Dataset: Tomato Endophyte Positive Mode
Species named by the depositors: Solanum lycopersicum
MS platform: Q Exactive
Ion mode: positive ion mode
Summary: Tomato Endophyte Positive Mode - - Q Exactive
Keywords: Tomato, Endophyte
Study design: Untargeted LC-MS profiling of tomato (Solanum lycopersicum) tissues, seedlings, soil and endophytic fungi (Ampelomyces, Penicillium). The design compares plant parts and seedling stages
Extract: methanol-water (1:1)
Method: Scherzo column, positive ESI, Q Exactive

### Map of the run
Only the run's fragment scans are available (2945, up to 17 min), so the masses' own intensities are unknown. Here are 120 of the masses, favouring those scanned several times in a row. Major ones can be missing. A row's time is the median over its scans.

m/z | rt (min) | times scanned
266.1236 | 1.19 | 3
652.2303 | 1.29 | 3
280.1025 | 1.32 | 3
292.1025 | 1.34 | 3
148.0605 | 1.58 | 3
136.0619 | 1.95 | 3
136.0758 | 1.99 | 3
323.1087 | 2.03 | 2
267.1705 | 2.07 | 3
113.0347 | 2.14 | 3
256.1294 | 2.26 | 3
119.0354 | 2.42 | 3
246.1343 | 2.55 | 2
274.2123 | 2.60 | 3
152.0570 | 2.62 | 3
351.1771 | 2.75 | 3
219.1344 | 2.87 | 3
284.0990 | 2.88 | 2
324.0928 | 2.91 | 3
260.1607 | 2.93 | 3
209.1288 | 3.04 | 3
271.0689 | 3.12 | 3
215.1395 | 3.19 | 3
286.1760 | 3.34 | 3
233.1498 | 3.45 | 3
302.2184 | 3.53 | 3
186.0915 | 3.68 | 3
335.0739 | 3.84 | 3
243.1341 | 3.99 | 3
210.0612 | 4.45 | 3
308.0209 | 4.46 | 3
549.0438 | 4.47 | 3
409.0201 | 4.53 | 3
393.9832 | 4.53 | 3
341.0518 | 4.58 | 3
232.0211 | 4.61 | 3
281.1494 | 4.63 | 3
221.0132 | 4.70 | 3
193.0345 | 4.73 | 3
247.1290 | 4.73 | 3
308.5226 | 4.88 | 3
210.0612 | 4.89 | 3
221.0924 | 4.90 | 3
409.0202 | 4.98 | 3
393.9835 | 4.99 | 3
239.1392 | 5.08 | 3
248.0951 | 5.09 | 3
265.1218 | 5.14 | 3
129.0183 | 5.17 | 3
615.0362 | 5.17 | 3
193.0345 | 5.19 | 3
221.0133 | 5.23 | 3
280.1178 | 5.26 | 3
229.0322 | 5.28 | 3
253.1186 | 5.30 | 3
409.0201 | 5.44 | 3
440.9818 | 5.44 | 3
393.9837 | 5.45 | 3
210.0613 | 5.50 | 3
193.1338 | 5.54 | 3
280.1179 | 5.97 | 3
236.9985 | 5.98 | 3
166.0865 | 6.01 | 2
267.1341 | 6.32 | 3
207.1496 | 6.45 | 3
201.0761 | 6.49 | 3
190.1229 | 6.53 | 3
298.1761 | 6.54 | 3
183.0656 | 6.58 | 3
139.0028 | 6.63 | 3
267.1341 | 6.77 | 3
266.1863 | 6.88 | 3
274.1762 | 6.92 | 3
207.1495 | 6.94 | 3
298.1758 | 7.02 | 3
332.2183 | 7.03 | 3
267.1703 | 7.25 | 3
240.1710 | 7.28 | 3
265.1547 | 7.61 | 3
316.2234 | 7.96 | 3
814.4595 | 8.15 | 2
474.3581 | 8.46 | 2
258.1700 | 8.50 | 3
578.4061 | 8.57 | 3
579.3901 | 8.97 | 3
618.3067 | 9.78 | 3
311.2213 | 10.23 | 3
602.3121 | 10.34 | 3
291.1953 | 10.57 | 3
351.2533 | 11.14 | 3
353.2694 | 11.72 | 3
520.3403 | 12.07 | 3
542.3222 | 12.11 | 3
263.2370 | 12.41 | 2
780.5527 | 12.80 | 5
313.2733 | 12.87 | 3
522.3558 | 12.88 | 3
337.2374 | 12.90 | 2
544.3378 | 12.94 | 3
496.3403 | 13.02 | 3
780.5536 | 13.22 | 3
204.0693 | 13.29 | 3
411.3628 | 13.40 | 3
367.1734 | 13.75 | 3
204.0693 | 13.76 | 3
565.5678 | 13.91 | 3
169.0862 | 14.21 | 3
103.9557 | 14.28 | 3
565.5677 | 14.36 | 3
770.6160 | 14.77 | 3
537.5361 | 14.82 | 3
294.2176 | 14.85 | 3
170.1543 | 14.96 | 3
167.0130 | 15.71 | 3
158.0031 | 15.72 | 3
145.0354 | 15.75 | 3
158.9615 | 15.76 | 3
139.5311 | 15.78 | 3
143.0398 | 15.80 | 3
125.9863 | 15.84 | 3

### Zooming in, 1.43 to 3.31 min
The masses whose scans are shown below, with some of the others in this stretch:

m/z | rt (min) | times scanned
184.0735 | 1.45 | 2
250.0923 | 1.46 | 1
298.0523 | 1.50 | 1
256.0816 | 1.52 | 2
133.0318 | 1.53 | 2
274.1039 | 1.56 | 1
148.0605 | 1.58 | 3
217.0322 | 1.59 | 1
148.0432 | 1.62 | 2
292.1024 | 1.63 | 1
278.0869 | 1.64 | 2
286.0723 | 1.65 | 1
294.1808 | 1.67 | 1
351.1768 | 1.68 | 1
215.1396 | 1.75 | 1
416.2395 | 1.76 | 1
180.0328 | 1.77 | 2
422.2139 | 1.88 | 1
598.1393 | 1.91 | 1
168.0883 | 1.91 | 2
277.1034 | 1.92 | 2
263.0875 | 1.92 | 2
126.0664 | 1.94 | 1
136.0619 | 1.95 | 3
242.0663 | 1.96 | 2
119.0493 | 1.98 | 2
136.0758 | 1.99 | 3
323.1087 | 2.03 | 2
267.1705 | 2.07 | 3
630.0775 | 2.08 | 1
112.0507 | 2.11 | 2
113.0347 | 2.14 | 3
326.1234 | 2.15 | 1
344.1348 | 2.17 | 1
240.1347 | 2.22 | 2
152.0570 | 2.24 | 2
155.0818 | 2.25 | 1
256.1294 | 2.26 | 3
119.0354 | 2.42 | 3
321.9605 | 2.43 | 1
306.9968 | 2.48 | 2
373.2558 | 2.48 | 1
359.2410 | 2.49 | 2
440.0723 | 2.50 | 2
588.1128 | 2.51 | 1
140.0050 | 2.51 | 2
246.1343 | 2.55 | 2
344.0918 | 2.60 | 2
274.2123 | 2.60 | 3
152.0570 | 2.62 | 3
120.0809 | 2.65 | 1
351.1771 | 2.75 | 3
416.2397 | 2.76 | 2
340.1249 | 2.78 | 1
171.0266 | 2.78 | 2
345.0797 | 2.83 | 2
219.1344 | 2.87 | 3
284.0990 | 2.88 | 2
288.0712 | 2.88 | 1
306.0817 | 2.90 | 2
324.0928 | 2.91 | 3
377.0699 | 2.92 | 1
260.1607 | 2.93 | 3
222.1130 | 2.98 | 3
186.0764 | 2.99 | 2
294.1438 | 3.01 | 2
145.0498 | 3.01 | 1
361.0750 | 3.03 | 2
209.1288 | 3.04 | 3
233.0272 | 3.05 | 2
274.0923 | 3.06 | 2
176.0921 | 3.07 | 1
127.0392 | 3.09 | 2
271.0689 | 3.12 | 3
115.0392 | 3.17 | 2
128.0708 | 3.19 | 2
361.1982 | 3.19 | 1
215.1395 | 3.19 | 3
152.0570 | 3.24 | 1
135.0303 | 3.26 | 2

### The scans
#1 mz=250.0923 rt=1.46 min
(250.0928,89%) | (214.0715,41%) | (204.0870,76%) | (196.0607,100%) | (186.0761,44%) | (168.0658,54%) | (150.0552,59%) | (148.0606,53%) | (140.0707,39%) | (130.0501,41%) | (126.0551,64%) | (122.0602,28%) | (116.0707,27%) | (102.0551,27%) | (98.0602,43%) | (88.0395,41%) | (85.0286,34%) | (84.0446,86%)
C9H16NO7+; most likely C9H15NO7 as [M+H]+. No structure assigned. Class: Carboxylic acids and derivatives.
Ranked candidates for C9H15NO7 [M+H]+: 0.15 O=C(O)CCC(NCCC(O)C(=O)O)C(=O)O (in silico) | 0.03 CC(N=CC1(O)OCC(O)C(O)C1O)C(=O)O | 0.03 O=C(O)CCC(NCC(O)CC(=O)O)C(=O)O (in silico) | 0.79 something else
Fragment ions: m/z 84.0446 C4H6NO+ (loss of C5H10O6) | m/z 85.0286 C4H5O2+ (loss of C5H11NO5) | m/z 88.0395 C3H6NO2+ (loss of C6H10O5) | m/z 98.0602 C5H8NO+ (loss of C4H8O6) | m/z 102.0551 C4H8NO2+ (loss of C5H8O5) | m/z 116.0707 C5H10NO2+ (loss of C4H6O5) | m/z 122.0602 C7H8NO+ | m/z 126.0551 C6H8NO2+ (loss of C3H8O5) | m/z 130.0501 C5H8NO3+ (loss of C4H8O4) | m/z 140.0707 C7H10NO2+ (loss of C2H6O5) | m/z 148.0606 C5H10NO4+ (loss of C4H6O3) | m/z 150.0552 C8H8NO2+ | m/z 168.0658 C8H10NO3+ | m/z 186.0761 C8H12NO4+ (loss of CH2O2 + H2O) | m/z 196.0607 C9H10NO4+ (loss of 3 H2O) | m/z 204.0870 C8H14NO5+ (loss of CH2O2) | m/z 214.0715 C9H12NO5+ (loss of 2 H2O) | m/z 250.0928 C9H16NO7+ precursor

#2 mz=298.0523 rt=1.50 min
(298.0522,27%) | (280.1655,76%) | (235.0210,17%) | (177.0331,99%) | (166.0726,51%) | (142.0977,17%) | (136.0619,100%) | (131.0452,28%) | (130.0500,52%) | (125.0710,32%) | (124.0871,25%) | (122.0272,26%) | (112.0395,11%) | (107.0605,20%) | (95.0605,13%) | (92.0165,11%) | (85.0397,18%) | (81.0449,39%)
Tentative composition C8H16N3O5S2+. A better scan would help confirm this.
Fragment ions: m/z 81.0449 C4H5N2+ | m/z 85.0397 C3H5N2O+ | m/z 92.0165 C2H6NOS+ | m/z 95.0605 C5H7N2+ | m/z 107.0605 C6H7N2+ | m/z 112.0395 C5H6NO2+ (loss of C3H10N2O3S2) | m/z 122.0272 C3H8NO2S+ (loss of C5H8N2O3S) | m/z 124.0871 C6H10N3+ (loss of C2H6O5S2) | m/z 125.0710 C6H9N2O+ (loss of C2H7NO4S2) | m/z 130.0500 C5H8NO3+ (loss of C3H8N2O2S2) | m/z 131.0452 C4H7N2O3+ (loss of C4H9NO2S2) | m/z 142.0977 C6H12N3O+ (loss of C2H4O4S2) | m/z 166.0726 C6H16NS2+ (loss of C2N2O5) | m/z 177.0331 C5H9N2O3S+ (loss of C3H7NO2S) | m/z 235.0210 C7H11N2O3S2+ (loss of CH5NO2) | m/z 298.0522 C8H16N3O5S2+ precursor

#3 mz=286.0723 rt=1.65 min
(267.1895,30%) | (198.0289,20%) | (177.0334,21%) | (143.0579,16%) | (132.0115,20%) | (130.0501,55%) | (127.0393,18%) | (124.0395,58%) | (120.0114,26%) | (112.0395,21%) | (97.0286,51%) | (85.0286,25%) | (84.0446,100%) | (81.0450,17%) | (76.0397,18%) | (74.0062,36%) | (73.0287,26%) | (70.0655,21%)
Fragments with one fitting formula: 130.0501 C5H8NO3+, 127.0393 C6H7O3+, 124.0395 C6H6NO2+, 112.0395 C5H6NO2+, 97.0286 C5H5O2+, 85.0286 C4H5O2+, 84.0446 C4H6NO+, 81.0450 C4H5N2+, 76.0397 C2H6NO2+, 73.0287 C3H5O2+, 70.0655 C4H8N+. Often a marker: 84.0446 (glutamate or glutamine fragment), 70.0655 (proline immonium); isomers are possible. Formula candidates: C15H12NO5+, score 0.11.

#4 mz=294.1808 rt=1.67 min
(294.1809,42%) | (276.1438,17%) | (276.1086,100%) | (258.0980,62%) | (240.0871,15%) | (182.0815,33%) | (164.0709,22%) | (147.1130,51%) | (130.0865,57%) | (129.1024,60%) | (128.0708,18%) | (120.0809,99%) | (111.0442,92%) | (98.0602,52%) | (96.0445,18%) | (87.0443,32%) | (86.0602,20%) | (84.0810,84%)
Composition C15H24N3O3+; not identified further. Class: Carboxylic acids and derivatives.
Fragment ions: m/z 84.0810 C5H10N+ | m/z 86.0602 C4H8NO+ | m/z 87.0443 C4H7O2+ | m/z 96.0445 C5H6NO+ (loss of C10H18N2O2) | m/z 98.0602 C5H8NO+ (loss of C10H16N2O2) | m/z 111.0442 C6H7O2+ (loss of C9H17N3O) | m/z 120.0809 C8H10N+ (loss of C7H14N2O3) | m/z 128.0708 C6H10NO2+ (loss of C9H14N2O) | m/z 129.1024 C6H13N2O+ (loss of C9H11NO2) | m/z 130.0865 C6H12NO2+ (loss of C9H12N2O) | m/z 147.1130 C6H15N2O2+ (loss of C9H9NO) | m/z 164.0709 C9H10NO2+ (loss of C6H14N2O) | m/z 182.0815 C9H12NO3+ (loss of C6H12N2) | m/z 294.1809 C15H24N3O3+ precursor

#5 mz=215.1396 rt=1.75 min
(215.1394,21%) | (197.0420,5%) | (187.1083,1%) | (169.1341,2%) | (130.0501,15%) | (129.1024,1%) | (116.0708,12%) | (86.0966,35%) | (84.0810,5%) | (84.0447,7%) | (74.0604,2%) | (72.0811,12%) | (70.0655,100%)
Likely H-Pro-Val-OH, CC(C)C(NC(=O)C1CCCN1)C(=O)O or a close isomer (C10H18N2O3, [M+H]+).
Fragment ions: m/z 70.0655 C4H8N+ (loss of C6H11NO3) | m/z 72.0811 C4H10N+ (loss of C6H9NO3) | m/z 84.0447 C4H6NO+ (loss of C6H13NO2) | m/z 84.0810 C5H10N+ (loss of C5H9NO3) | m/z 86.0966 C5H12N+ (loss of C5H7NO3) | m/z 116.0708 C5H10NO2+ (loss of C5H9NO) | m/z 130.0501 C5H8NO3+ (loss of C5H11N) | m/z 215.1394 C10H19N2O3+ precursor

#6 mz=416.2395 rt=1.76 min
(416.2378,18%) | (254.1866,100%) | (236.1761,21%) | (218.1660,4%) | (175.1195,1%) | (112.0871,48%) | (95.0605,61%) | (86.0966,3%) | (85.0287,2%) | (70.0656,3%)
C19H34N3O7+; most likely C19H33N3O7 as [M+H]+. No structure assigned.
Fragment ions: m/z 95.0605 C5H7N2+ | m/z 112.0871 C5H10N3+ | m/z 236.1761 C13H22N3O+ (loss of C6H12O6) | m/z 254.1866 C13H24N3O2+ (loss of C6H10O5) | m/z 416.2378 C19H34N3O7+ precursor

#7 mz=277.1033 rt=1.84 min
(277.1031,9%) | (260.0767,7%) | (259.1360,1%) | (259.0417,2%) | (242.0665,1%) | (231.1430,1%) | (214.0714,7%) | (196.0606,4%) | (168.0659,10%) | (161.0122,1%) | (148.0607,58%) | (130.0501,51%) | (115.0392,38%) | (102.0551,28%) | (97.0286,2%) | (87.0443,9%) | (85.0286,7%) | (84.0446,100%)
[M+H]+ of C10H16N2O7, probably .gamma.-Glutamyl-L-glutamic Acid, NC(CCC(=O)NC(CCC(=O)O)C(=O)O)C(=O)O. Class: Carboxylic acids and derivatives.
Ranked candidates for C10H16N2O7 [M+H]+: 0.83 .gamma.-Glutamyl-L-glutamic Acid, NC(CCC(=O)NC(CCC(=O)O)C(=O)O)C(=O)O | 0.05 Glu-glu, NC(CCC(=O)O)C(=O)NC(CCC(=O)O)C(=O)O | 0.12 something else
Fragment ions: m/z 84.0446 C4H6NO+ (loss of C6H11NO6) | m/z 85.0286 C4H5O2+ (loss of C6H12N2O5) | m/z 87.0443 C4H7O2+ (loss of C6H10N2O5) | m/z 102.0551 C4H8NO2+ (piece *CCC(N)C(=O)O) | m/z 115.0392 C5H7O3+ (loss of C5H10N2O4) | m/z 130.0501 C5H8NO3+ (piece *C(=O)CCC(N)C(=O)O) | m/z 148.0607 C5H10NO4+ (piece *NC(CCC(=O)O)C(=O)O) | m/z 168.0659 C8H10NO3+ (loss of C2H7NO4) | m/z 214.0714 C9H12NO5+ (loss of CH5NO2) | m/z 260.0767 C10H14NO7+ (loss of NH3) | m/z 277.1031 C10H17N2O7+ precursor

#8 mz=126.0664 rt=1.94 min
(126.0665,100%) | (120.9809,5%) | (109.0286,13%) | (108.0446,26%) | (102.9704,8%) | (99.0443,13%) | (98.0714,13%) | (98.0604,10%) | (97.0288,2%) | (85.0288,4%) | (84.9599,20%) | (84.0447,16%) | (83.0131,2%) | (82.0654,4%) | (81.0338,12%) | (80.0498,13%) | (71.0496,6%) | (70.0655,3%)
C5H8N3O+; most likely C5H7N3O as [M+H]+. No structure assigned.

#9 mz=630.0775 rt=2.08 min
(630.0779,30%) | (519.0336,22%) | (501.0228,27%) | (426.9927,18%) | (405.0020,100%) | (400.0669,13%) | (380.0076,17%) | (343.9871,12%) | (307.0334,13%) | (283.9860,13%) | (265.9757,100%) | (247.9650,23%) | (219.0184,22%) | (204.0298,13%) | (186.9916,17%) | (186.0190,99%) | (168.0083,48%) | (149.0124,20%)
Unknown.

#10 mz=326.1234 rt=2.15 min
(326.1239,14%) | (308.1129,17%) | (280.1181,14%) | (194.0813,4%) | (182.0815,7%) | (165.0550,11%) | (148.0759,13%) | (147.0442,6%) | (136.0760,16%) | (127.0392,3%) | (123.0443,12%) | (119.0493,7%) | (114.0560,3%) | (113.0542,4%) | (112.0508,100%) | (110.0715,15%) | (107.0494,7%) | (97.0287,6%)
Composition C15H20NO7+; not identified further.

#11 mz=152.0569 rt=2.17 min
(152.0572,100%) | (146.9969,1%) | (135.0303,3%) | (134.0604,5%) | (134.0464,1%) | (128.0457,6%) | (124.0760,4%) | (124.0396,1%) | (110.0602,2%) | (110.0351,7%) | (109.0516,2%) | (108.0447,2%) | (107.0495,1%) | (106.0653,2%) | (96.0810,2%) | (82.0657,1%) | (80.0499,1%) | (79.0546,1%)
Composition C5H6N5O+; not identified further.

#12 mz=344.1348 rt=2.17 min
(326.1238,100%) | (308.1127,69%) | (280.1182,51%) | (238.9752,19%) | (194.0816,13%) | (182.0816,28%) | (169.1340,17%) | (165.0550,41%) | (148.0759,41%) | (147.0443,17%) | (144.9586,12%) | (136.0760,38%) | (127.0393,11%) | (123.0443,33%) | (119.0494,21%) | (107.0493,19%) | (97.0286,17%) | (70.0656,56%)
Likely N-Fructosyl tyrosine, O=C(O)C(Cc1ccc(O)cc1)NCC1(O)OC(CO)C(O)C1O or a close isomer (C15H21NO8, [M+H]+). Class: Carboxylic acids and derivatives.
Ranked candidates for C15H21NO8 [M+H]+: 0.17 N-Fructosyl tyrosine, O=C(O)C(Cc1ccc(O)cc1)NCC1(O)OC(CO)C(O)C1O | 0.15 N-(1-deoxy-fructopyranos-1-yl)-tyrosine betaine, O=C(O)C(Cc1ccc(O)cc1)NCC1(O)OCC(O)C(O)C1O | 0.03 O=C(O)C(Cc1ccc(O)cc1)NCC(=O)C(O)C(O)C(O)CO | 0.65 something else
Fragment ions: m/z 70.0656 C4H8N+ | m/z 97.0286 C5H5O2+ | m/z 107.0493 C7H7O+ | m/z 119.0494 C8H7O+ | m/z 123.0443 C7H7O2+ | m/z 127.0393 C6H7O3+ | m/z 136.0760 C8H10NO+ | m/z 147.0443 C9H7O2+ (loss of C6H15NO6) | m/z 148.0759 C9H10NO+ (loss of C6H12O7) | m/z 165.0550 C9H9O3+ (loss of C6H13NO5) | m/z 182.0816 C9H12NO3+ (loss of C6H10O5) | m/z 194.0816 C10H12NO3+ (loss of C5H10O5) | m/z 280.1182 C14H18NO5+ (loss of CH2O2 + H2O) | m/z 308.1127 C15H18NO6+ (loss of 2 H2O) | m/z 326.1238 C15H20NO7+ (loss of H2O)

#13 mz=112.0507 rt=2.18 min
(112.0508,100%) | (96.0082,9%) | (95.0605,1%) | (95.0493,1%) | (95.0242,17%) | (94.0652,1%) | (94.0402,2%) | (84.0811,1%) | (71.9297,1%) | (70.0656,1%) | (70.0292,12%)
[M+H]+ of C4H5N3O, probably Cytosine, N=c1ccnc(O)[nH]1. Class: Diazines.
Ranked candidates for C4H5N3O [M+H]+: 0.72 Cytosine, N=c1ccnc(O)[nH]1 | 0.04 Isocytosine, Nc1nc(=O)cc[nH]1 | 0.24 something else
Fragment ions: m/z 70.0292 C3H4NO+ (loss of CH2N2) | m/z 94.0402 C4H4N3+ (loss of H2O) | m/z 95.0242 C4H3N2O+ (loss of NH3) | m/z 112.0508 C4H6N3O+ precursor

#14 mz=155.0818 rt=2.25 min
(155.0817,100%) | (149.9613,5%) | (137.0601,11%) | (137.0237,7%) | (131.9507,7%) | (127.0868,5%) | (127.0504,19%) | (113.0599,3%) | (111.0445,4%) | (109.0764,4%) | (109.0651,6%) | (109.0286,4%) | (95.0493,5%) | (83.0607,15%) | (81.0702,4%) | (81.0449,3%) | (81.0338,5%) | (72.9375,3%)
C7H11N2O2+; most likely C7H10N2O2 as [M+H]+. No structure assigned.
Fragment ions: m/z 81.0338 C5H5O+ (loss of C2H6N2O) | m/z 81.0449 C4H5N2+ (loss of C3H6O2) | m/z 81.0702 C6H9+ (loss of CH2N2O2) | m/z 83.0607 C4H7N2+ (loss of C3H4O2) | m/z 95.0493 C6H7O+ (loss of CH4N2O) | m/z 109.0286 C6H5O2+ (loss of CH6N2) | m/z 109.0764 C6H9N2+ (loss of CH2O2) | m/z 111.0445 C6H7O2+ (loss of CH4N2) | m/z 113.0599 C6H9O2+ (loss of CH2N2) | m/z 127.0504 C5H7N2O2+ (loss of C2H4) | m/z 127.0868 C6H11N2O+ (loss of CO) | m/z 155.0817 C7H11N2O2+ precursor

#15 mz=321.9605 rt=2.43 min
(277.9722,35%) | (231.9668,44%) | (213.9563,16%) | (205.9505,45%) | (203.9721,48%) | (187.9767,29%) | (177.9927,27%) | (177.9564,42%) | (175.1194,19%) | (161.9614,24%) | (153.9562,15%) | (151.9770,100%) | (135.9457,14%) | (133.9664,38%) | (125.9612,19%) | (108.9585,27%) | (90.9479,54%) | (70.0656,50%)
Reads as inorganic or metal-containing ion.

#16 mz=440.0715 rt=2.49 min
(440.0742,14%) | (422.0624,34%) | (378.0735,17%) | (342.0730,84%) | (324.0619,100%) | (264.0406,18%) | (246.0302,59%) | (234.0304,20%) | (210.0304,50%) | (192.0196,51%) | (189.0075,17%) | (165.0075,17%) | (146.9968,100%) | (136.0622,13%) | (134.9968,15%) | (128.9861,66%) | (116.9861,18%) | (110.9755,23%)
Losses from the precursor: H2O to 422.0624, C6H8O6 to 264.0406. Fragments with one fitting formula: 136.0622 C5H6N5+.

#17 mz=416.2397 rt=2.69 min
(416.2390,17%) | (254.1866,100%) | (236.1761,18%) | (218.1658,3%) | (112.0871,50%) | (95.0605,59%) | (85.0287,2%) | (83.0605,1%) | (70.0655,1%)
C19H34N3O7+; most likely C19H33N3O7 as [M+H]+. No structure assigned.
Fragment ions: m/z 95.0605 C5H7N2+ | m/z 112.0871 C5H10N3+ | m/z 236.1761 C13H22N3O+ (loss of C6H12O6) | m/z 254.1866 C13H24N3O2+ (loss of C6H10O5) | m/z 416.2390 C19H34N3O7+ precursor

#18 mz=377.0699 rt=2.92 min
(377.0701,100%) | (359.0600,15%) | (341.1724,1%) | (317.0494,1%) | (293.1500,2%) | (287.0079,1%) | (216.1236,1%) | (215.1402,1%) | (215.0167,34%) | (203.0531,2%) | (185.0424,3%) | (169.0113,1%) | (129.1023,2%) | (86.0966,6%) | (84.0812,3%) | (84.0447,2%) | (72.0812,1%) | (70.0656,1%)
Losses from the precursor: H2O to 359.0600, C6H10O5 to 215.0167. Fragments with one fitting formula: 129.1023 C6H13N2O+, 86.0966 C5H12N+, 84.0812 C5H10N+, 84.0447 C4H6NO+. Often a marker: 86.0966 (leucine or isoleucine immonium); isomers are possible. Formula candidates: C16H19ClN2NaO3S+, score 0.10.

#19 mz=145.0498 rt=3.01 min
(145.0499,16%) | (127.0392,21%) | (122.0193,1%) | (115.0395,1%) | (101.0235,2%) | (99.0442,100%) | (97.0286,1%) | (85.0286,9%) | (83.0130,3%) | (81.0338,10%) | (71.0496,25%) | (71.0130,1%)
Composition C6H9O4+; not identified further.
Fragment ions: m/z 71.0496 C4H7O+ (loss of C2H2O3) | m/z 81.0338 C5H5O+ (loss of CH2O2 + H2O) | m/z 85.0286 C4H5O2+ (loss of C2H4O2) | m/z 99.0442 C5H7O2+ (loss of CH2O2) | m/z 127.0392 C6H7O3+ (loss of H2O) | m/z 145.0499 C6H9O4+ precursor

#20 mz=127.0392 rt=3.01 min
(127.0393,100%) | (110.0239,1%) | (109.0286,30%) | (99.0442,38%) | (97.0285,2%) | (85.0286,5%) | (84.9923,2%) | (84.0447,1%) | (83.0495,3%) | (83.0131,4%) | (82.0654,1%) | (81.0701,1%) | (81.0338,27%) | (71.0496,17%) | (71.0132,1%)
Composition C6H7O3+; not identified further.
Fragment ions: m/z 71.0496 C4H7O+ (loss of C2O2) | m/z 81.0338 C5H5O+ (loss of CH2O2) | m/z 83.0131 C4H3O2+ (loss of C2H4O) | m/z 83.0495 C5H7O+ (loss of CO2) | m/z 84.9923 C3HO3+ (loss of C3H6) | m/z 85.0286 C4H5O2+ (loss of C2H2O) | m/z 97.0285 C5H5O2+ (loss of CH2O) | m/z 99.0442 C5H7O2+ (loss of CO) | m/z 109.0286 C6H5O2+ (loss of H2O) | m/z 127.0393 C6H7O3+ precursor

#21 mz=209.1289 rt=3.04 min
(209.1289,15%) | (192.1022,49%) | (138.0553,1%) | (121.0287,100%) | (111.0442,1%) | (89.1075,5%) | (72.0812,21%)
Composition C11H17N2O2+; not identified further. Class: Benzene and substituted derivatives.
Fragment ions: m/z 72.0812 C4H10N+ (loss of C7H7NO2) | m/z 89.1075 C4H13N2+ (loss of C7H4O2) | m/z 121.0287 C7H5O2+ (loss of C4H12N2) | m/z 192.1022 C11H14NO2+ (loss of NH3) | m/z 209.1289 C11H17N2O2+ precursor

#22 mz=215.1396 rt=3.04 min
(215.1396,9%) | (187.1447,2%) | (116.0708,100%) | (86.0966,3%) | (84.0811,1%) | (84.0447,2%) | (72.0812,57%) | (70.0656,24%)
Neutral formula C10H18N2O3 ([M+H]+); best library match Valylproline, SMILES C(=O)(C(N)C(C)C)N1CCCC1C(=O)O.
Fragment ions: m/z 70.0656 C4H8N+ pyrrolinium (proline/pyrrolidine immonium) | m/z 72.0812 C4H10N+ valine immonium | m/z 84.0447 C4H6NO+ (loss of C6H13NO2) | m/z 84.0811 C5H10N+ (loss of C5H9NO3) | m/z 86.0966 C5H12N+ (loss of C5H7NO3) | m/z 116.0708 C5H10NO2+ (piece *N1CCCC1C(=O)O) | m/z 215.1396 C10H19N2O3+ precursor

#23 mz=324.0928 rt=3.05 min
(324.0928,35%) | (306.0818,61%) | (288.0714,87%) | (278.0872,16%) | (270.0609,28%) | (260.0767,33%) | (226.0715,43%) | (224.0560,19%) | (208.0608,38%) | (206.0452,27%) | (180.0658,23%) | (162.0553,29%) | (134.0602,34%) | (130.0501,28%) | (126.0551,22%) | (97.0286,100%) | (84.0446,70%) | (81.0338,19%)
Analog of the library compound (O=CC(NC(CCC(=O)O)C(=O)O)C(O)C(O)C(O)CO); mass difference +13.9793, +O -H2. (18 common, 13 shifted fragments) Ion C11H18NO10+, neutral C11H17NO10. The formula is firmer than the structure.
Fragment ions: m/z 84.0446 C4H6NO+ | m/z 97.0286 C5H5O2+ | m/z 126.0551 C6H8NO2+ (loss of C5H10O8) | m/z 130.0501 C5H8NO3+ (loss of C6H10O7) | m/z 180.0658 C9H10NO3+ | m/z 206.0452 C10H8NO4+ | m/z 208.0608 C10H10NO4+ | m/z 224.0560 C10H10NO5+ | m/z 226.0715 C10H12NO5+ | m/z 260.0767 C10H14NO7+ (loss of CH2O2 + H2O) | m/z 270.0609 C11H12NO7+ (loss of 3 H2O) | m/z 278.0872 C10H16NO8+ (loss of CH2O2) | m/z 288.0714 C11H14NO8+ (loss of 2 H2O) | m/z 306.0818 C11H16NO9+ (loss of H2O) | m/z 324.0928 C11H18NO10+ precursor

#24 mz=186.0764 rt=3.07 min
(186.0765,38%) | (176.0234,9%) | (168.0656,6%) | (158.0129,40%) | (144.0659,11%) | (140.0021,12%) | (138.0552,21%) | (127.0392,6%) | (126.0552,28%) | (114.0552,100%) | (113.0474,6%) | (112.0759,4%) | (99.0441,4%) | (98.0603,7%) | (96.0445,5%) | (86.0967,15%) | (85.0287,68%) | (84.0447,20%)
Composition C8H12NO4+; not identified further.
Fragment ions: m/z 84.0447 C4H6NO+ (loss of C4H6O3) | m/z 85.0287 C4H5O2+ (loss of C4H7NO2) | m/z 86.0967 C5H12N+ (loss of C3O4) | m/z 96.0445 C5H6NO+ (loss of C3H6O3) | m/z 98.0603 C5H8NO+ (loss of C3H4O3) | m/z 99.0441 C5H7O2+ (loss of C3H5NO2) | m/z 112.0759 C6H10NO+ (loss of C2H2O3) | m/z 114.0552 C5H8NO2+ (loss of C3H4O2) | m/z 126.0552 C6H8NO2+ (loss of C2H4O2) | m/z 127.0392 C6H7O3+ (loss of C2H5NO) | m/z 138.0552 C7H8NO2+ (loss of CH4O2) | m/z 144.0659 C6H10NO3+ (loss of C2H2O) | m/z 168.0656 C8H10NO3+ (loss of H2O) | m/z 186.0765 C8H12NO4+ precursor

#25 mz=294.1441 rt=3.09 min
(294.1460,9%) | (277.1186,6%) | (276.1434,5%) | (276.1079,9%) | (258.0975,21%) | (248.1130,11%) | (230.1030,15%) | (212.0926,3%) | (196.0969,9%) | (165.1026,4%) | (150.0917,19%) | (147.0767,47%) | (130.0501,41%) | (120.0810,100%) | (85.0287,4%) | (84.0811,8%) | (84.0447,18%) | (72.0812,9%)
C14H19N3O4, [M+H]+: Phe-Gln or an isomer (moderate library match). NC(=O)CCC(NC(=O)C(N)Cc1ccccc1)C(=O)O.
Fragment ions: m/z 84.0447 C4H6NO+ | m/z 84.0811 C5H10N+ | m/z 120.0810 C8H10N+ (loss of C6H10N2O4) | m/z 130.0501 C5H8NO3+ (loss of C9H12N2O) | m/z 147.0767 C5H11N2O3+ (loss of C9H9NO) | m/z 165.1026 C9H13N2O+ (loss of C5H7NO3) | m/z 277.1186 C14H17N2O4+ (loss of NH3) | m/z 294.1460 C14H20N3O4+ precursor

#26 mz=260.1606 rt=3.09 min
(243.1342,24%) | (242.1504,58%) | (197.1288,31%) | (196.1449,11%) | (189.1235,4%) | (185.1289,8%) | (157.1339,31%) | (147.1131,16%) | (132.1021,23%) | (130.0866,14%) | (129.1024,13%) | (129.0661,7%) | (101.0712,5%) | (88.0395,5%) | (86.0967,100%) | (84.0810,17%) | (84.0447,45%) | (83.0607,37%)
C11H22N3O4+; most likely C11H21N3O4 as [M+H]+. No structure assigned. Class: Carboxylic acids and derivatives.
Ranked candidates for C11H21N3O4 [M+H]+: 0.10 Gln-Ile, CCC(C)C(NC(=O)C(N)CCC(N)=O)C(=O)O | 0.06 Gln-Leu, CC(C)CC(NC(=O)C(N)CCC(N)=O)C(=O)O | 0.84 something else
Fragment ions: m/z 83.0607 C4H7N2+ (loss of C7H15NO4) | m/z 84.0447 C4H6NO+ (loss of C7H16N2O3) | m/z 84.0810 C5H10N+ (loss of C6H12N2O4) | m/z 86.0967 C5H12N+ (loss of C6H10N2O4) | m/z 88.0395 C3H6NO2+ (loss of C8H16N2O2) | m/z 101.0712 C4H9N2O+ (loss of C7H13NO3) | m/z 129.0661 C5H9N2O2+ (loss of C6H13NO2) | m/z 129.1024 C6H13N2O+ (loss of C5H9NO3) | m/z 130.0866 C6H12NO2+ (loss of C5H10N2O2) | m/z 132.1021 C6H14NO2+ (loss of C5H8N2O2) | m/z 147.1131 C6H15N2O2+ (loss of C5H7NO2) | m/z 157.1339 C8H17N2O+ (loss of C3H5NO3) | m/z 185.1289 C9H17N2O2+ (loss of C2H5NO2) | m/z 196.1449 C10H18N3O+ (loss of CH2O2 + H2O) | m/z 197.1288 C10H17N2O2+ (loss of CH5NO2) | m/z 242.1504 C11H20N3O3+ (loss of H2O) | m/z 243.1342 C11H19N2O4+ (loss of NH3)

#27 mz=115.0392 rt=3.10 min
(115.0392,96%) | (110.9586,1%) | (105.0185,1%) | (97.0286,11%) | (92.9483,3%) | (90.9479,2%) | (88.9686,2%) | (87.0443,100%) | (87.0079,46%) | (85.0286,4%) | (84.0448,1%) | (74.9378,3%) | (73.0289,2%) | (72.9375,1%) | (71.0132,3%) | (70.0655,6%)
Composition C5H7O3+; not identified further.
Fragment ions: m/z 87.0079 C3H3O3+ (loss of C2H4) | m/z 87.0443 C4H7O2+ (loss of CO) | m/z 97.0286 C5H5O2+ (loss of H2O) | m/z 115.0392 C5H7O3+ precursor

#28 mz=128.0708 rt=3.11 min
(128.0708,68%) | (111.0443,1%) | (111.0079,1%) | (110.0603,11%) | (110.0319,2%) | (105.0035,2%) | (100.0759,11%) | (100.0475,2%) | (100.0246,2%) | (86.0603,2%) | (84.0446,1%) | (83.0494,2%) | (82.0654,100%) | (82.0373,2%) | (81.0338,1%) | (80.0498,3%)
Composition C6H10NO2+; not identified further.
Fragment ions: m/z 82.0654 C5H8N+ (loss of CH2O2) | m/z 100.0759 C5H10NO+ (loss of CO) | m/z 110.0603 C6H8NO+ (loss of H2O) | m/z 128.0708 C6H10NO2+ precursor

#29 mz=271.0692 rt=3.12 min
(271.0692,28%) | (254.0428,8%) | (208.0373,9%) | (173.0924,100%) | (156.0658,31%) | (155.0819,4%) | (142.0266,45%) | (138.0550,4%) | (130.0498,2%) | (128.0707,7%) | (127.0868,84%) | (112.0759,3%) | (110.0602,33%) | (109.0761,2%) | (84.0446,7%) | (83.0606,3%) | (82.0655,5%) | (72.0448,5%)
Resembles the [M+H]+ spectrum of a known compound (O=C(O)CCC(NCCOP(=O)(O)O)C(=O)O, m/z 272.0530); the precursor differs by +HN -O. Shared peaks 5, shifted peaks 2. Likely C7H15N2O7P, observed as [M+H]+. The formula is firmer than the structure.
Fragment ions: m/z 82.0655 C5H8N+ (loss of C2H8NO7P) | m/z 83.0606 C4H7N2+ (loss of C3H9O7P) | m/z 84.0446 C4H6NO+ (loss of C3H10NO6P) | m/z 109.0761 C6H9N2+ | m/z 110.0602 C6H8NO+ | m/z 127.0868 C6H11N2O+ (loss of CH5O6P) | m/z 128.0707 C6H10NO2+ (loss of CH6NO5P) | m/z 130.0498 C5H8NO3+ (loss of C2H8NO4P) | m/z 173.0924 C7H13N2O3+ (loss of H3PO4) | m/z 254.0428 C7H13NO7P+ (loss of NH3) | m/z 271.0692 C7H16N2O7P+ precursor

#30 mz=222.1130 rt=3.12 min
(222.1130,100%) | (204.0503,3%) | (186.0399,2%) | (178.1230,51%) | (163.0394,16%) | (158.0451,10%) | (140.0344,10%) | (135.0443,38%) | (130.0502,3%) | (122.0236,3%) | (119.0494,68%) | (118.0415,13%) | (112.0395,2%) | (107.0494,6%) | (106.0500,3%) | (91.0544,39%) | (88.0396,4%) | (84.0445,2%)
Composition C12H16NO3+; not identified further.
Fragment ions: m/z 88.0396 C3H6NO2+ (loss of C9H10O) | m/z 91.0544 C7H7+ (loss of C5H9NO3) | m/z 106.0500 C3H8NO3+ (loss of C9H8) | m/z 107.0494 C7H7O+ (loss of C5H9NO2) | m/z 118.0415 C8H6O+• | m/z 119.0494 C8H7O+ (loss of C4H9NO2) | m/z 122.0236 C6H4NO2+ (loss of C6H12O) | m/z 135.0443 C8H7O2+ (loss of C4H9NO) | m/z 140.0344 C6H6NO3+ (loss of C6H10) | m/z 163.0394 C9H7O3+ (loss of C3H9N) | m/z 178.1230 C11H16NO+ (loss of CO2) | m/z 222.1130 C12H16NO3+ precursor

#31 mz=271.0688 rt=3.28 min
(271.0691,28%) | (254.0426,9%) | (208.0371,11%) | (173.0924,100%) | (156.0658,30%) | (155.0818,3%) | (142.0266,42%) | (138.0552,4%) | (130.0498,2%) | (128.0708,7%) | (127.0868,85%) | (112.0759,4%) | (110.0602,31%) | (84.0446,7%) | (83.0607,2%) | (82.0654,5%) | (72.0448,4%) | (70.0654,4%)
Composition C7H16N2O7P+; not identified further. Class: Carboxylic acids and derivatives.
Fragment ions: m/z 70.0654 C4H8N+ | m/z 72.0448 C3H6NO+ (loss of C4H10NO6P) | m/z 82.0654 C5H8N+ (loss of C2H8NO7P) | m/z 84.0446 C4H6NO+ (loss of C3H10NO6P) | m/z 110.0602 C6H8NO+ | m/z 112.0759 C6H10NO+ (loss of CH6NO6P) | m/z 127.0868 C6H11N2O+ (loss of CH5O6P) | m/z 128.0708 C6H10NO2+ (loss of CH6NO5P) | m/z 142.0266 C2H9NO4P+ (loss of C5H7NO3) | m/z 173.0924 C7H13N2O3+ (loss of H3PO4) | m/z 208.0371 C6H11NO5P+ (loss of CH5NO2) | m/z 254.0426 C7H13NO7P+ (loss of NH3) | m/z 271.0691 C7H16N2O7P+ precursor

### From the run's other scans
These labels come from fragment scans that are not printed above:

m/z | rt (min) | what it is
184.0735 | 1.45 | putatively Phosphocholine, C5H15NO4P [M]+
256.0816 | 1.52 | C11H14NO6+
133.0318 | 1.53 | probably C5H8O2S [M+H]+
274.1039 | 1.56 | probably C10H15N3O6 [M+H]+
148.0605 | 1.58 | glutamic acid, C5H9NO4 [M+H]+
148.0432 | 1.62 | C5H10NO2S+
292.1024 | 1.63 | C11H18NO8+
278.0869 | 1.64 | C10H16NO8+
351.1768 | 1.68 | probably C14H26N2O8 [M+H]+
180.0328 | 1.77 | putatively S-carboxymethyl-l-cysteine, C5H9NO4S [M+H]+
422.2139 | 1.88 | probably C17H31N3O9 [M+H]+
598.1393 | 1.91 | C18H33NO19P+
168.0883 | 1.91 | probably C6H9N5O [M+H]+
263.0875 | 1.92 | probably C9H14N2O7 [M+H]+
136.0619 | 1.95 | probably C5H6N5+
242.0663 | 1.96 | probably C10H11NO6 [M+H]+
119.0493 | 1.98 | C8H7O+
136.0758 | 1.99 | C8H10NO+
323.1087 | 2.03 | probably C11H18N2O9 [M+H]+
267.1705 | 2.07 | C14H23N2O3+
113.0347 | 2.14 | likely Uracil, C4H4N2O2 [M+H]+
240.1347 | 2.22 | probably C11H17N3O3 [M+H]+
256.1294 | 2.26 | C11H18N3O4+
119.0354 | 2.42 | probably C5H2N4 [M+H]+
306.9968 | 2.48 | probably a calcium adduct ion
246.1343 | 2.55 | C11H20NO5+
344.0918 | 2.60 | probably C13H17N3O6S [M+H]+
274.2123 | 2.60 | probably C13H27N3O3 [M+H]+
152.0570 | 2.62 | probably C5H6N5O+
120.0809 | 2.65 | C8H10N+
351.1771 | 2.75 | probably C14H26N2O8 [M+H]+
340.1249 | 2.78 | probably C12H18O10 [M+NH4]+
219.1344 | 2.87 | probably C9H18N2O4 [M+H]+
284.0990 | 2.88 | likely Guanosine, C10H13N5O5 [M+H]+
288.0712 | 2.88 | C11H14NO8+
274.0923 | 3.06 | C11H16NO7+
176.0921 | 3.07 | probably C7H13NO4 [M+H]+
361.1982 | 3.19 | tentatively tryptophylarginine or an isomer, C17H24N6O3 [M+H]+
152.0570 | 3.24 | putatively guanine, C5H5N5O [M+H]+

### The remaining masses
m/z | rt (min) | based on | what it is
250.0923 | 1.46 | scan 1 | probably C9H15NO7 [M+H]+
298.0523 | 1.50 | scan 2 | tentatively C8H16N3O5S2+
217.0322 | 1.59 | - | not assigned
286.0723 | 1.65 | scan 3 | not assigned
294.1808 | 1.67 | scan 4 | C15H24N3O3+
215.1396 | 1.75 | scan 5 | likely H-Pro-Val-OH or an isomer, C10H18N2O3 [M+H]+
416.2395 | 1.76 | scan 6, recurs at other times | probably C19H33N3O7 [M+H]+ (perhaps background, or a peak's tail)
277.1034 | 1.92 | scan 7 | likely .gamma.-Glutamyl-L-glutamic Acid, C10H16N2O7 [M+H]+
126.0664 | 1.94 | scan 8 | probably C5H7N3O [M+H]+
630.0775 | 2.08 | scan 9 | not assigned
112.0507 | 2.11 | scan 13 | likely Cytosine, C4H5N3O [M+H]+
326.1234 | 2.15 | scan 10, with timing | probably [M+H-H2O]+ of the molecule that gives 344.1348 (likely N-Fructosyl tyrosine or an isomer)
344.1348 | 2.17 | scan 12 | likely N-Fructosyl tyrosine or an isomer, C15H21NO8 [M+H]+
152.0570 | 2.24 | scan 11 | probably C5H6N5O+
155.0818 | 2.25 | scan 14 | probably C7H10N2O2 [M+H]+
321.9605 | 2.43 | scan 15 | probably an inorganic or metal-containing ion
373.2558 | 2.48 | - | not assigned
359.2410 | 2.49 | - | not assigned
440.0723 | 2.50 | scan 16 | not assigned
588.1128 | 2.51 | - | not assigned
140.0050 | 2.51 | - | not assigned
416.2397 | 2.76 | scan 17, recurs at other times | probably C19H33N3O7 [M+H]+ (perhaps background, or a peak's tail)
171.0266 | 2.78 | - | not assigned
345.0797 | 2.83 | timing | probably [M+Na]+ of the molecule that gives 340.1249 (C12H18O10)
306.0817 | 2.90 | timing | probably [M+Na]+ of the molecule that gives 284.0990 (likely Guanosine)
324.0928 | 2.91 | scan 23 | C11H18NO10+
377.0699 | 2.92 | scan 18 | not assigned
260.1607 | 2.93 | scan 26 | probably C11H21N3O4 [M+H]+
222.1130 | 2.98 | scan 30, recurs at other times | C12H16NO3+ (perhaps background, or a peak's tail)
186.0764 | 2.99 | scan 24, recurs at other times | C8H12NO4+ (perhaps background, or a peak's tail)
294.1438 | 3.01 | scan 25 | tentatively Phe-Gln or an isomer, C14H19N3O4 [M+H]+
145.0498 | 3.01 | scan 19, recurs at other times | C6H9O4+ (perhaps background, or a peak's tail)
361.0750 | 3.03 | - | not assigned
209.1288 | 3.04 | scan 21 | C11H17N2O2+
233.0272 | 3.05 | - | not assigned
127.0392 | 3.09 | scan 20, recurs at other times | C6H7O3+ (perhaps background, or a peak's tail)
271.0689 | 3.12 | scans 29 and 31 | probably C7H15N2O7P [M+H]+
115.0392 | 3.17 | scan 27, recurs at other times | C5H7O3+ (perhaps background, or a peak's tail)
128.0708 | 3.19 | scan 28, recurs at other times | C6H10NO2+ (perhaps background, or a peak's tail)
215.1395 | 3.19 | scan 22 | putatively Valylproline, C10H18N2O3 [M+H]+
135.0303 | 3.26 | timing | probably [M+H-NH3]+ of the molecule that gives 152.0570 (putatively guanine)

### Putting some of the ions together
- At 2.17 min, 2 masses probably come from one molecule, likely N-Fructosyl tyrosine or an isomer (C15H21NO8): 344.1348 [M+H]+ and 326.1234 [M+H-H2O]+.
- At 2.78 min, 2 masses probably come from one molecule, C12H18O10: 340.1249 [M+NH4]+ and 345.0797 [M+Na]+.
- At 2.88 min, 2 masses probably come from one molecule, likely Guanosine (C10H13N5O5): 284.0990 [M+H]+ and 306.0817 [M+Na]+.
- At 3.24 min, 2 masses probably come from one molecule, putatively guanine (C5H5N5O): 152.0570 [M+H]+ and 135.0303 [M+H-NH3]+.